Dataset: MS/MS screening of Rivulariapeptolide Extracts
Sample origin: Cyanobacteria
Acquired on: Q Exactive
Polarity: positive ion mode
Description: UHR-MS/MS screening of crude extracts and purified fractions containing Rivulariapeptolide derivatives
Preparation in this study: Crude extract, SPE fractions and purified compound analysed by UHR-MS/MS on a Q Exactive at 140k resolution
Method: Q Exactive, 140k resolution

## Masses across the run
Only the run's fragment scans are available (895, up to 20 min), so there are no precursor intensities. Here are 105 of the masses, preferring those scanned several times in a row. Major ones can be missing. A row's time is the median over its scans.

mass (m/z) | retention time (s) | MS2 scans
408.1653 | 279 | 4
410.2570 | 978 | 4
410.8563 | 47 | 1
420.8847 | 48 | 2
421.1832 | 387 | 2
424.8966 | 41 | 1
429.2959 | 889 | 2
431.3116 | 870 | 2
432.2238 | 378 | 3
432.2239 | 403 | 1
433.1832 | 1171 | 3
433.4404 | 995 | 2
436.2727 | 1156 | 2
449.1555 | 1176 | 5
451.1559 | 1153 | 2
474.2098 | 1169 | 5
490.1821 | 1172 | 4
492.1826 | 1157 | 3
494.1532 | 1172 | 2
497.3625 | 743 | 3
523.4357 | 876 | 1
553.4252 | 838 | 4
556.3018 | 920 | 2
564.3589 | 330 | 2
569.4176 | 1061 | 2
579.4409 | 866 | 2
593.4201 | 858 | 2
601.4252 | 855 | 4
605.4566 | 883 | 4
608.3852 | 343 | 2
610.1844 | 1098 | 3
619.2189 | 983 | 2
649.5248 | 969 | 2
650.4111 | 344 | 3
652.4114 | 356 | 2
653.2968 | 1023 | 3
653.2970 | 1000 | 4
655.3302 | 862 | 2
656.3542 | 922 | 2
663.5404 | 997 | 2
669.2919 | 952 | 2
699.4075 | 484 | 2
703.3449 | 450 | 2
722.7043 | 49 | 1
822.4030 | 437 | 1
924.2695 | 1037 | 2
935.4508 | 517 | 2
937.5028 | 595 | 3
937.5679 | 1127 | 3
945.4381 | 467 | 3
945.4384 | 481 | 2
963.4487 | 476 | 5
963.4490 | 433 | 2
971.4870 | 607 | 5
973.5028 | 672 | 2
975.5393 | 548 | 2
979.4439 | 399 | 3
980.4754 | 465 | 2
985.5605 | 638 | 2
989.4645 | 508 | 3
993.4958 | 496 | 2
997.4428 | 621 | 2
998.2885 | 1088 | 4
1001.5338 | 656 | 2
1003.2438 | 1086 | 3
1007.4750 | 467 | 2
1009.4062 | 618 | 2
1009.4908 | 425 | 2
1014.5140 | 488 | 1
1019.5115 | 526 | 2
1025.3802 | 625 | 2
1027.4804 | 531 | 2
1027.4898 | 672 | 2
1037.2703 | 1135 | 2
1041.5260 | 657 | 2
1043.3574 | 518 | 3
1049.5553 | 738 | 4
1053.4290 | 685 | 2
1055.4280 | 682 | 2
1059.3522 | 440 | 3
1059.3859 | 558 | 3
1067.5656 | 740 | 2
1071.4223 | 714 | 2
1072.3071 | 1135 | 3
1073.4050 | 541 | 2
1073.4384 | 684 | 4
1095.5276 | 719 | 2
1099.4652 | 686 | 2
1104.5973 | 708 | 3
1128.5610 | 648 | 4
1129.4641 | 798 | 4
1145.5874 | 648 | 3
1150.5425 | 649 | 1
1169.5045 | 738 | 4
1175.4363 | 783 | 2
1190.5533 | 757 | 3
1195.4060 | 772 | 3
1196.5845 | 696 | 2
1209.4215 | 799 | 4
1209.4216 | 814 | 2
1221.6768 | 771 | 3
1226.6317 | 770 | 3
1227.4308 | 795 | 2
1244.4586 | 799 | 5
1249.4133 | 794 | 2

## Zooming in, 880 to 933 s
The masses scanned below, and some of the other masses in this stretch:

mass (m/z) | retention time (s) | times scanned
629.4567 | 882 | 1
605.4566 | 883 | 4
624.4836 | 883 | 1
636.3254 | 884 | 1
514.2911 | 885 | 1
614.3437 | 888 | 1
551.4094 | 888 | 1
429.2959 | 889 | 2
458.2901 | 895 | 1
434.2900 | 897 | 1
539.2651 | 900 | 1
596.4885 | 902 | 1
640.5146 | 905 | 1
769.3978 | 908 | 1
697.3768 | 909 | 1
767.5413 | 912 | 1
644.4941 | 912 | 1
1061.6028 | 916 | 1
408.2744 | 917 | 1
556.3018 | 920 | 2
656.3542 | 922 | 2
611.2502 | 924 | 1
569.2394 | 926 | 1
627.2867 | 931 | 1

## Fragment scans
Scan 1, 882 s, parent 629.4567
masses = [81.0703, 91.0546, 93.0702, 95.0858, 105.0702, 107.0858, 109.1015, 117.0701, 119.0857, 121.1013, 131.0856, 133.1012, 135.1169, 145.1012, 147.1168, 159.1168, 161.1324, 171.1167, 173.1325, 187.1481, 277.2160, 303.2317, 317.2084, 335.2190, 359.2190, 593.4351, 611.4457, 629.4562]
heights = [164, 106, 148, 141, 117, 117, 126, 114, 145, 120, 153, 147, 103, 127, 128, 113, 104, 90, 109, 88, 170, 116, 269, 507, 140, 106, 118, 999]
Mass differences fit H2O to 611.4457, 2 H2O to 593.4351. Low-mass fragments fit 173.1325 C13H17+, 171.1167 C13H15+, 161.1324 C12H17+, 159.1168 C12H15+, 147.1168 C11H15+, 145.1012 C11H13+, 135.1169 C10H15+, 133.1012 C10H13+, 131.0856 C10H11+, 121.1013 C9H13+, 119.0857 C9H11+, 117.0701 C9H9+, 109.1015 C8H13+, 107.0858 C8H11+, 105.0702 C8H9+, 95.0858 C7H11+, 93.0702 C7H9+, 91.0546 C7H7+, 81.0703 C6H9+.

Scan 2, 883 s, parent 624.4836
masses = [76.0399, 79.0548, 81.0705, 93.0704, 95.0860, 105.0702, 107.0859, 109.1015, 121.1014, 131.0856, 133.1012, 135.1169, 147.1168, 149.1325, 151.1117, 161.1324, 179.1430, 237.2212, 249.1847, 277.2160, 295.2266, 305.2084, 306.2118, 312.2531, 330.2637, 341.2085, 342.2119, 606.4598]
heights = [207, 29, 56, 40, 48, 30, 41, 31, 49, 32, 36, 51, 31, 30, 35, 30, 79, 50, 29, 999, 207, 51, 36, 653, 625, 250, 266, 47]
Ion formula probably C36H66NO7+.
Fragment ions: 81.0705 = C6H9+; 93.0704 = C7H9+; 95.0860 = C7H11+; 107.0859 = C8H11+; 121.1014 = C9H13+; 135.1169 = C10H15+; 179.1430 = C12H19O+; 237.2212 = C16H29O+; 277.2160 = C18H29O2+; 295.2266 = C18H31O3+; 312.2531 = C18H34NO3+; 330.2637 = C18H36NO4+

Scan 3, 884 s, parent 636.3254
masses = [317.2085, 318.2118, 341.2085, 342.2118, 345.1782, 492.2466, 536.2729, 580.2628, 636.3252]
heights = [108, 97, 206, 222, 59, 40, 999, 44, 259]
Ion C33H47N3NaO8+, likely [M+Na]+ of C33H47N3O8; structure open. This ion alone may not settle the call.
Fragment ions: 317.2085 = C18H30NaO3+; 341.2085 = C20H30NaO3+; 342.2118 = C14H32NO8+; 345.1782 = C17H26N2NaO4+; 492.2466 = C26H35N3NaO5+; 536.2729 = C28H39N3NaO6+; 580.2628 = C29H39N3NaO8+ (C4H8 lost); 636.3252 = precursor

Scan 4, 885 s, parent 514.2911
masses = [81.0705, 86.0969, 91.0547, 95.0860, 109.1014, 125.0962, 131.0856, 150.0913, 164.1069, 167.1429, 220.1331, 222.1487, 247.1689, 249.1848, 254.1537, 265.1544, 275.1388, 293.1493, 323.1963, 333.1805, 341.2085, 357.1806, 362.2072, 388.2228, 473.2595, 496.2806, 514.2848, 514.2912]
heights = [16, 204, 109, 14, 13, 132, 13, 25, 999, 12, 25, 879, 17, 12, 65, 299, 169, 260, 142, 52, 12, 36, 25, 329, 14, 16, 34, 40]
Tentative formulas, best first: C28H40N3O6+, score 0.73. If right, neutral C28H39N3O6, [M+H]+. Assuming C28H40N3O6+: fragments: 388.2228 C21H30N3O4+, 333.1805 C18H25N2O4+, 323.1963 C17H27N2O4+, 293.1493 C15H21N2O4+, 275.1388 C15H19N2O3+, 265.1544 C14H21N2O3+, 254.1537 C17H20NO+, 222.1487 C13H20NO2+, 164.1069 C10H14NO+, 125.0962 C8H13O+, 91.0547 C7H7+, 86.0969 C5H12N+.

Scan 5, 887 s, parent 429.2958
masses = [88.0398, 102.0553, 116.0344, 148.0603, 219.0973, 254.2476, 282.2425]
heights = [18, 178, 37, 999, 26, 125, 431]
Ion C22H41N2O6+, likely [M+H]+ of C22H40N2O6; structure open.
Fragment ions: 102.0553 = C4H8NO2+; 148.0603 = C5H10NO4+; 254.2476 = C16H32NO+; 282.2425 = C17H32NO2+

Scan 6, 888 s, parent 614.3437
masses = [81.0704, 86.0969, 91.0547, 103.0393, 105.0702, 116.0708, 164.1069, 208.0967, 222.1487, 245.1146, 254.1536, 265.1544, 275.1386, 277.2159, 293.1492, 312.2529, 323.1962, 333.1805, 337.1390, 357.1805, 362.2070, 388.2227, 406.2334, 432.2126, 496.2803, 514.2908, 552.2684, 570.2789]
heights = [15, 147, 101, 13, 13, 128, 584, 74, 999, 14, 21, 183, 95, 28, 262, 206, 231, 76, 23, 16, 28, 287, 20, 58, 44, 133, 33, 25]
Appears at about the same time as scan 3, and together they fit one molecule, C33H47N3O8, as [M+Na]+ there and [M+H]+ here. That would make the ion C33H48N3O8+.
Fragment ions: 86.0969 = C5H12N+; 91.0547 = C7H7+; 116.0708 = C5H10NO2+; 164.1069 = C10H14NO+; 208.0967 = C11H14NO3+; 222.1487 = C13H20NO2+; 265.1544 = C14H21N2O3+; 275.1386 = C15H19N2O3+; 293.1492 = C15H21N2O4+; 312.2529 = C18H34NO3+; 323.1962 = C17H27N2O4+; 333.1805 = C18H25N2O4+; 388.2227 = C21H30N3O4+; 432.2126 = C22H30N3O6+; 496.2803 = C28H38N3O5+; 514.2908 = C28H40N3O6+

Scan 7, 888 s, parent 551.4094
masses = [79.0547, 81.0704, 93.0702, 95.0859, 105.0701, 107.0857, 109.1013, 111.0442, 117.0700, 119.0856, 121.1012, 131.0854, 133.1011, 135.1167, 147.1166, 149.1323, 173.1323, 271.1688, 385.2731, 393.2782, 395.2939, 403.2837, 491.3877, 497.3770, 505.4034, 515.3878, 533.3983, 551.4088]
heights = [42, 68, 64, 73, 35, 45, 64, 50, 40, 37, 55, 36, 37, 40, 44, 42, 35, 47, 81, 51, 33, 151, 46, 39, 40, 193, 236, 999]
Ion formula probably C36H55O4+.
Fragment ions: 79.0547 = C6H7+; 81.0704 = C6H9+; 93.0702 = C7H9+; 95.0859 = C7H11+; 105.0701 = C8H9+; 107.0857 = C8H11+; 109.1013 = C8H13+; 111.0442 = C6H7O2+; 117.0700 = C9H9+; 119.0856 = C9H11+; 121.1012 = C9H13+; 131.0854 = C10H11+; 133.1011 = C10H13+; 135.1167 = C10H15+; 147.1166 = C11H15+; 149.1323 = C11H17+; 173.1323 = C13H17+; 271.1688 = C18H23O2+; 385.2731 = C25H37O3+; 393.2782 = C27H37O2+; 395.2939 = C27H39O2+; 403.2837 = C25H39O4+; 491.3877 = C34H51O2+ (C2H4O2 lost); 497.3770 = C36H49O+ (3 H2O lost); 505.4034 = C35H53O2+ (CH2O2 lost); 515.3878 = C36H51O2+ (2 H2O lost); 533.3983 = C36H53O3+ (H2O lost); 551.4088 = precursor

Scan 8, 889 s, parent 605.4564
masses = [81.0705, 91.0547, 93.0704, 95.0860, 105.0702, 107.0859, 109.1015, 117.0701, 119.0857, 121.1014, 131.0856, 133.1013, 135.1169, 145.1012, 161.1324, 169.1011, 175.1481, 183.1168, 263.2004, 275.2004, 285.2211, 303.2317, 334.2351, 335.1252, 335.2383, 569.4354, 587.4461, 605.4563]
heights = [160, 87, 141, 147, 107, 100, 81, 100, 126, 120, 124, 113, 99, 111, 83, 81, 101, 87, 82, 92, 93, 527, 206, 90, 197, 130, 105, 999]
The ion is C40H61O4+.
Fragment ions: 81.0705 = C6H9+; 91.0547 = C7H7+; 93.0704 = C7H9+; 95.0860 = C7H11+; 105.0702 = C8H9+; 107.0859 = C8H11+; 109.1015 = C8H13+; 117.0701 = C9H9+; 119.0857 = C9H11+; 121.1014 = C9H13+; 131.0856 = C10H11+; 133.1013 = C10H13+; 135.1169 = C10H15+; 145.1012 = C11H13+; 161.1324 = C12H17+; 169.1011 = C13H13+; 175.1481 = C13H19+; 183.1168 = C14H15+; 263.2004 = C17H27O2+; 275.2004 = C18H27O2+; 285.2211 = C20H29O+; 303.2317 = C20H31O2+; 569.4354 = C40H57O2+ (2 H2O lost); 587.4461 = C40H59O3+ (H2O lost); 605.4563 = precursor

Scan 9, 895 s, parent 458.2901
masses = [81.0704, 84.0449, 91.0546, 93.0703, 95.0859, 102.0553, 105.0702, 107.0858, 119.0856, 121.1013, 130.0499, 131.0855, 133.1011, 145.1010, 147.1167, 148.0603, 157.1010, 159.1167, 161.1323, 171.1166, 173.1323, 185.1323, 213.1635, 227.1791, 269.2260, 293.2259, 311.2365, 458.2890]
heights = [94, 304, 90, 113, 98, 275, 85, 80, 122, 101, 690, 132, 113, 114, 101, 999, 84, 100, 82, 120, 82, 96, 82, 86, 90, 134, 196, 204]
Ion C27H40NO5+, likely [M+H]+ of C27H39NO5; structure open.
Fragment ions: 81.0704 = C6H9+; 84.0449 = C4H6NO+; 91.0546 = C7H7+; 93.0703 = C7H9+; 95.0859 = C7H11+; 102.0553 = C4H8NO2+; 105.0702 = C8H9+; 107.0858 = C8H11+; 119.0856 = C9H11+; 121.1013 = C9H13+; 130.0499 = C5H8NO3+; 131.0855 = C10H11+; 133.1011 = C10H13+; 145.1010 = C11H13+; 147.1167 = C11H15+; 148.0603 = C5H10NO4+; 157.1010 = C12H13+; 159.1167 = C12H15+; 161.1323 = C12H17+; 171.1166 = C13H15+; 173.1323 = C13H17+; 185.1323 = C14H17+; 213.1635 = C16H21+; 227.1791 = C17H23+; 269.2260 = C20H29+; 293.2259 = C22H29+; 311.2365 = C22H31O+; 458.2890 = precursor

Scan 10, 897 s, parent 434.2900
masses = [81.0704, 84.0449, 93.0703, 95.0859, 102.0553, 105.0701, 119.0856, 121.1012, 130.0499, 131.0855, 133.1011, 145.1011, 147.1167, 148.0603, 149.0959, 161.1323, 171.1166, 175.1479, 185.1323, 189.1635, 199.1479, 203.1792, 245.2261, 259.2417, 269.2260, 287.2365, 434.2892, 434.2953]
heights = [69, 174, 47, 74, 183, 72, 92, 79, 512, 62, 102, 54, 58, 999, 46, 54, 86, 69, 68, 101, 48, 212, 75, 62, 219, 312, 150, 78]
Probably FA 20:4 amide of glutamic acid, C25H39NO5, as [M+H]+.
Fragment ions: 81.0704 = C6H9+; 84.0449 = C4H6NO+; 93.0703 = C7H9+; 95.0859 = C7H11+; 102.0553 = C4H8NO2+; 105.0701 = C8H9+; 119.0856 = C9H11+; 121.1012 = C9H13+; 130.0499 = C5H8NO3+; 131.0855 = C10H11+; 133.1011 = C10H13+; 145.1011 = C11H13+; 147.1167 = C11H15+; 148.0603 = C5H10NO4+; 149.0959 = C10H13O+; 161.1323 = C12H17+; 171.1166 = C13H15+; 175.1479 = C13H19+; 185.1323 = C14H17+; 189.1635 = C14H21+; 199.1479 = C15H19+; 203.1792 = C15H23+; 245.2261 = C18H29+; 259.2417 = C19H31+; 269.2260 = C20H29+; 287.2365 = C20H31O+; 434.2892 = precursor; 434.2953 = precursor

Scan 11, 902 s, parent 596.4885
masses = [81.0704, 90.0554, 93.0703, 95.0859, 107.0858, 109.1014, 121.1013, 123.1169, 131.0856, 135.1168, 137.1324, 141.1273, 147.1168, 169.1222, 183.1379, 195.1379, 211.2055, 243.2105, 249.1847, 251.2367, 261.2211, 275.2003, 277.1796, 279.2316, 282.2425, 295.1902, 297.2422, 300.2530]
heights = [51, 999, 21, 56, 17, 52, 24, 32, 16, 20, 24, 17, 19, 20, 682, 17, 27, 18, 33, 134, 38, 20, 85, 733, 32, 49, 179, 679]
Ion formula probably C35H66NO6+.
Fragment ions: 81.0704 = C6H9+; 95.0859 = C7H11+; 109.1014 = C8H13+; 183.1379 = C11H19O2+; 251.2367 = C17H31O+; 277.1796 = C17H25O3+; 279.2316 = C18H31O2+; 295.1902 = C17H27O4+; 297.2422 = C18H33O3+; 300.2530 = C17H34NO3+

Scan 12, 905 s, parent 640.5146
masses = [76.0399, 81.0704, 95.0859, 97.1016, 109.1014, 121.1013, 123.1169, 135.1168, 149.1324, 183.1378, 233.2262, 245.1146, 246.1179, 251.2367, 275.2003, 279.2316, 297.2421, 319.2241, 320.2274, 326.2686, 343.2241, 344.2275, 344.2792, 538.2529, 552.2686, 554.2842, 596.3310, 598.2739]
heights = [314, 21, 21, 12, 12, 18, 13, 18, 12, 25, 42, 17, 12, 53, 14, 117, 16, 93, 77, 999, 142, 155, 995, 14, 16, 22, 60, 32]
Ion formula probably C37H70NO7+. Likely class: Fatty Acyls.
Fragment ions: 233.2262 = C17H29+; 251.2367 = C17H31O+; 279.2316 = C18H31O2+; 326.2686 = C19H36NO3+; 344.2792 = C19H38NO4+

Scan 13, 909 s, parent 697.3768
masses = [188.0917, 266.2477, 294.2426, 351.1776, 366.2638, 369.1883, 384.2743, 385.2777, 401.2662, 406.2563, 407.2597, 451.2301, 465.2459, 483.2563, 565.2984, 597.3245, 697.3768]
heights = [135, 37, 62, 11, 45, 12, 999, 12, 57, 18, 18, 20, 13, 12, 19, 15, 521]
No confident match or formula.

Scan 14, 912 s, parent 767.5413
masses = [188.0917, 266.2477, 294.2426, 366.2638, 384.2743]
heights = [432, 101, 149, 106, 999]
Ion formula probably C42H75N2O10+.
Fragment ions: 188.0917 = C8H14NO4+; 266.2477 = C17H32NO+; 294.2426 = C18H32NO2+; 366.2638 = C21H36NO4+; 384.2743 = C21H38NO5+

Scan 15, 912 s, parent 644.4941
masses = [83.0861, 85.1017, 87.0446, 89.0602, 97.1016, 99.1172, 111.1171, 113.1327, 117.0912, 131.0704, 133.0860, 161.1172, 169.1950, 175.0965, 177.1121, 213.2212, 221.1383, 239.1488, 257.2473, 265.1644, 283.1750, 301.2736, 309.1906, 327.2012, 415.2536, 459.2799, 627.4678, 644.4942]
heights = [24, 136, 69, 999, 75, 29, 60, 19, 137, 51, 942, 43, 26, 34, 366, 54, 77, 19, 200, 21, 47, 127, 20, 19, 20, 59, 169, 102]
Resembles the [M+NH4]+ spectrum of Polidocanol (CCCCCCCCCCCCOCCOCCOCCOCCOCCOCCOCCOCCOCCO, m/z 600.4681); the precursor differs by +C2H4O. That gives C32H66O11 ([M+NH4]+).
Fragment ions: 83.0861 = C6H11+; 85.1017 = C6H13+; 87.0446 = C4H7O2+; 89.0602 = C4H9O2+; 97.1016 = C7H13+; 99.1172 = C7H15+; 111.1171 = C8H15+; 113.1327 = C8H17+; 117.0912 = C6H13O2+; 131.0704 = C6H11O3+; 133.0860 = C6H13O3+; 161.1172 = C8H17O3+; 169.1950 = C12H25+; 175.0965 = C8H15O4+; 177.1121 = C8H17O4+; 213.2212 = C14H29O+; 221.1383 = C10H21O5+; 239.1488 = C10H23O6+; 257.2473 = C16H33O2+; 265.1644 = C12H25O6+; 283.1750 = C12H27O7+; 301.2736 = C18H37O3+; 309.1906 = C14H29O7+; 327.2012 = C14H31O8+; 415.2536 = C18H39O10+; 459.2799 = C20H43O11+; 627.4678 = C32H67O11+ (NH3 lost); 644.4942 = precursor

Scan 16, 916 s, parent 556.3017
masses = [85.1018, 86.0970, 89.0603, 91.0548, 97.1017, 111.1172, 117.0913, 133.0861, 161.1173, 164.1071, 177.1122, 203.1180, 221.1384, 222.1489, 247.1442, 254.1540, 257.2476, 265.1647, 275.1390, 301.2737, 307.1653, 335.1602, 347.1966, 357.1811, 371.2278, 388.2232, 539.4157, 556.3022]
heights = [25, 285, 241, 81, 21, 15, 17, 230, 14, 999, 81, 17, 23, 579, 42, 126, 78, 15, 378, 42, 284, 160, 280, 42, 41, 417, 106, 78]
Low-mass fragments fit 164.1071 C10H14NO+, 133.0861 C6H13O3+. Tentative formulas, best first: C30H42N3O7+, score 0.32.

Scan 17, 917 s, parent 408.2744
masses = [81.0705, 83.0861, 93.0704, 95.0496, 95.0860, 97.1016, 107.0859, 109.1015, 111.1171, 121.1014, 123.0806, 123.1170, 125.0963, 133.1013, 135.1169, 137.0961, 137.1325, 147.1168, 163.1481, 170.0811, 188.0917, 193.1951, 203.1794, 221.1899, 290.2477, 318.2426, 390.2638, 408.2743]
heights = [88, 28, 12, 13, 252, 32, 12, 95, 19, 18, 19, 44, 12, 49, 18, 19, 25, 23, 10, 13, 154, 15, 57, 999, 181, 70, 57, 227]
The ion is C23H38NO5+.
Fragment ions: 81.0705 = C6H9+; 95.0860 = C7H11+; 109.1015 = C8H13+; 123.1170 = C9H15+; 133.1013 = C10H13+; 188.0917 = C8H14NO4+; 203.1794 = C15H23+; 221.1899 = C15H25O+; 290.2477 = C19H32NO+; 318.2426 = C20H32NO2+ (C3H6O3 lost); 390.2638 = C23H36NO4+ (H2O lost); 408.2743 = precursor

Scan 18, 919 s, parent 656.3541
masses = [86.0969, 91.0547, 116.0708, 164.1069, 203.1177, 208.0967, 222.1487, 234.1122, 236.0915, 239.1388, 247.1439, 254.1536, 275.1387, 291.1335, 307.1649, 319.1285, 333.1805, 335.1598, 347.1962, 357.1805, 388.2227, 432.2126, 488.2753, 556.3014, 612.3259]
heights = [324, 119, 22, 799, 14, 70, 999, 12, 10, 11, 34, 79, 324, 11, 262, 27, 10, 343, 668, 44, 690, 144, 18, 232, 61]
Low-mass fragments fit 164.1069 C10H14NO+, 91.0547 C7H7+, 86.0969 C5H12N+. Tentative formulas, best first: C35H50N3O9+, score 0.35.

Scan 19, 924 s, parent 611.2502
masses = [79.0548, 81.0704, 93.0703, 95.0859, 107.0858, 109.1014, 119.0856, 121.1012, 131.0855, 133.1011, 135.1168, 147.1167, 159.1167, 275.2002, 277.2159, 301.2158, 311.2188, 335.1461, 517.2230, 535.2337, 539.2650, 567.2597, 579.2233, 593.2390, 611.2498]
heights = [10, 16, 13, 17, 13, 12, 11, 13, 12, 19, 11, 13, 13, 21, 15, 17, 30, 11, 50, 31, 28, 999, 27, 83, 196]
Ion C34H35N4O7+, likely [M+H]+ of C34H34N4O7; structure open.
Fragment ions: 567.2597 = C33H35N4O5+ (CO2 lost); 593.2390 = C34H33N4O6+ (H2O lost); 611.2498 = precursor

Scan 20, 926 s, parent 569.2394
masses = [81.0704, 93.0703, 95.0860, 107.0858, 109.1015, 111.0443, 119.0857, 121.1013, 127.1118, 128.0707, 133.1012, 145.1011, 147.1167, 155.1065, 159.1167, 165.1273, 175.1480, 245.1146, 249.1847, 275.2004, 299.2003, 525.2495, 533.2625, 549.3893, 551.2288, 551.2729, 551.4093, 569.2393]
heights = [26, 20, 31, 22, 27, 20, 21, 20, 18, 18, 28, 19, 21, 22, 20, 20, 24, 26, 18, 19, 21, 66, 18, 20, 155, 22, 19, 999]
Mass differences fit H2O to 551.2288, HCl to 533.2625, CO2 to 525.2495. Low-mass fragments fit 165.1273 C11H17O+, 159.1167 C12H15+, 155.1065 C9H15O2+, 147.1167 C11H15+, 145.1011 C11H13+, 133.1012 C10H13+, 128.0707 C6H10NO2+, 127.1118 C8H15O+, 121.1013 C9H13+, 119.0857 C9H11+, 111.0443 C6H7O2+, 109.1015 C8H13+, 107.0858 C8H11+, 95.0860 C7H11+, 93.0703 C7H9+. Tentative formulas, best first: C32H33N4O6+, score 0.31.

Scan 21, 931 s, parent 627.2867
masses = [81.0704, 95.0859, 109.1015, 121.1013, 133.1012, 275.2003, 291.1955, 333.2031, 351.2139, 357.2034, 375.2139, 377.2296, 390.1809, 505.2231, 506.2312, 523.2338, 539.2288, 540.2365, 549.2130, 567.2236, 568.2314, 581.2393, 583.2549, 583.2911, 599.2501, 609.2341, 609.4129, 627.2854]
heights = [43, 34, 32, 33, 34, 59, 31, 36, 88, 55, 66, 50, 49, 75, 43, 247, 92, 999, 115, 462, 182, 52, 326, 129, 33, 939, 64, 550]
The ion is C30H53BrNaO7+. This ion alone may not settle the call.

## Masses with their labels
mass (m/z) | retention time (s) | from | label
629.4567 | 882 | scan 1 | unassigned
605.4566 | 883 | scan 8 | C40H61O4+
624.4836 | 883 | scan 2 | tentatively C36H66NO7+
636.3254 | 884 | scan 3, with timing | probably [M+Na]+ of the molecule that gives 614.3437 (C33H47N3O8)
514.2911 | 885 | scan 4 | unassigned
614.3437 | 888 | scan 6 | probably C33H47N3O8 [M+H]+
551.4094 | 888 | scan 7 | tentatively C36H55O4+
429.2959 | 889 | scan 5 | probably C22H40N2O6 [M+H]+
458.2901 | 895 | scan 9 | probably C27H39NO5 [M+H]+
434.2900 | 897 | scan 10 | likely FA 20:4 amide of glutamic acid, C25H39NO5 [M+H]+
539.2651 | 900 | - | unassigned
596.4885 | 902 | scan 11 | tentatively C35H66NO6+
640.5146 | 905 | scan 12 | tentatively C37H70NO7+
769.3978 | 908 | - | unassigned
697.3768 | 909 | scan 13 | unassigned
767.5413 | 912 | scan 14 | tentatively C42H75N2O10+
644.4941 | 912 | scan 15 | probably C32H66O11 [M+NH4]+
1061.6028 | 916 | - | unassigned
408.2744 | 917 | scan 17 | C23H38NO5+
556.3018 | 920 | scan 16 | unassigned
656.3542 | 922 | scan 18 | unassigned
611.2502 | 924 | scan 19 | probably C34H34N4O7 [M+H]+
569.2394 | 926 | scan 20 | unassigned
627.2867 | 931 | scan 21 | probably C30H53BrNaO7+

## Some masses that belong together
- At 888 s, 2 masses probably come from one molecule, C33H47N3O8: 614.3437 [M+H]+ and 636.3254 [M+Na]+.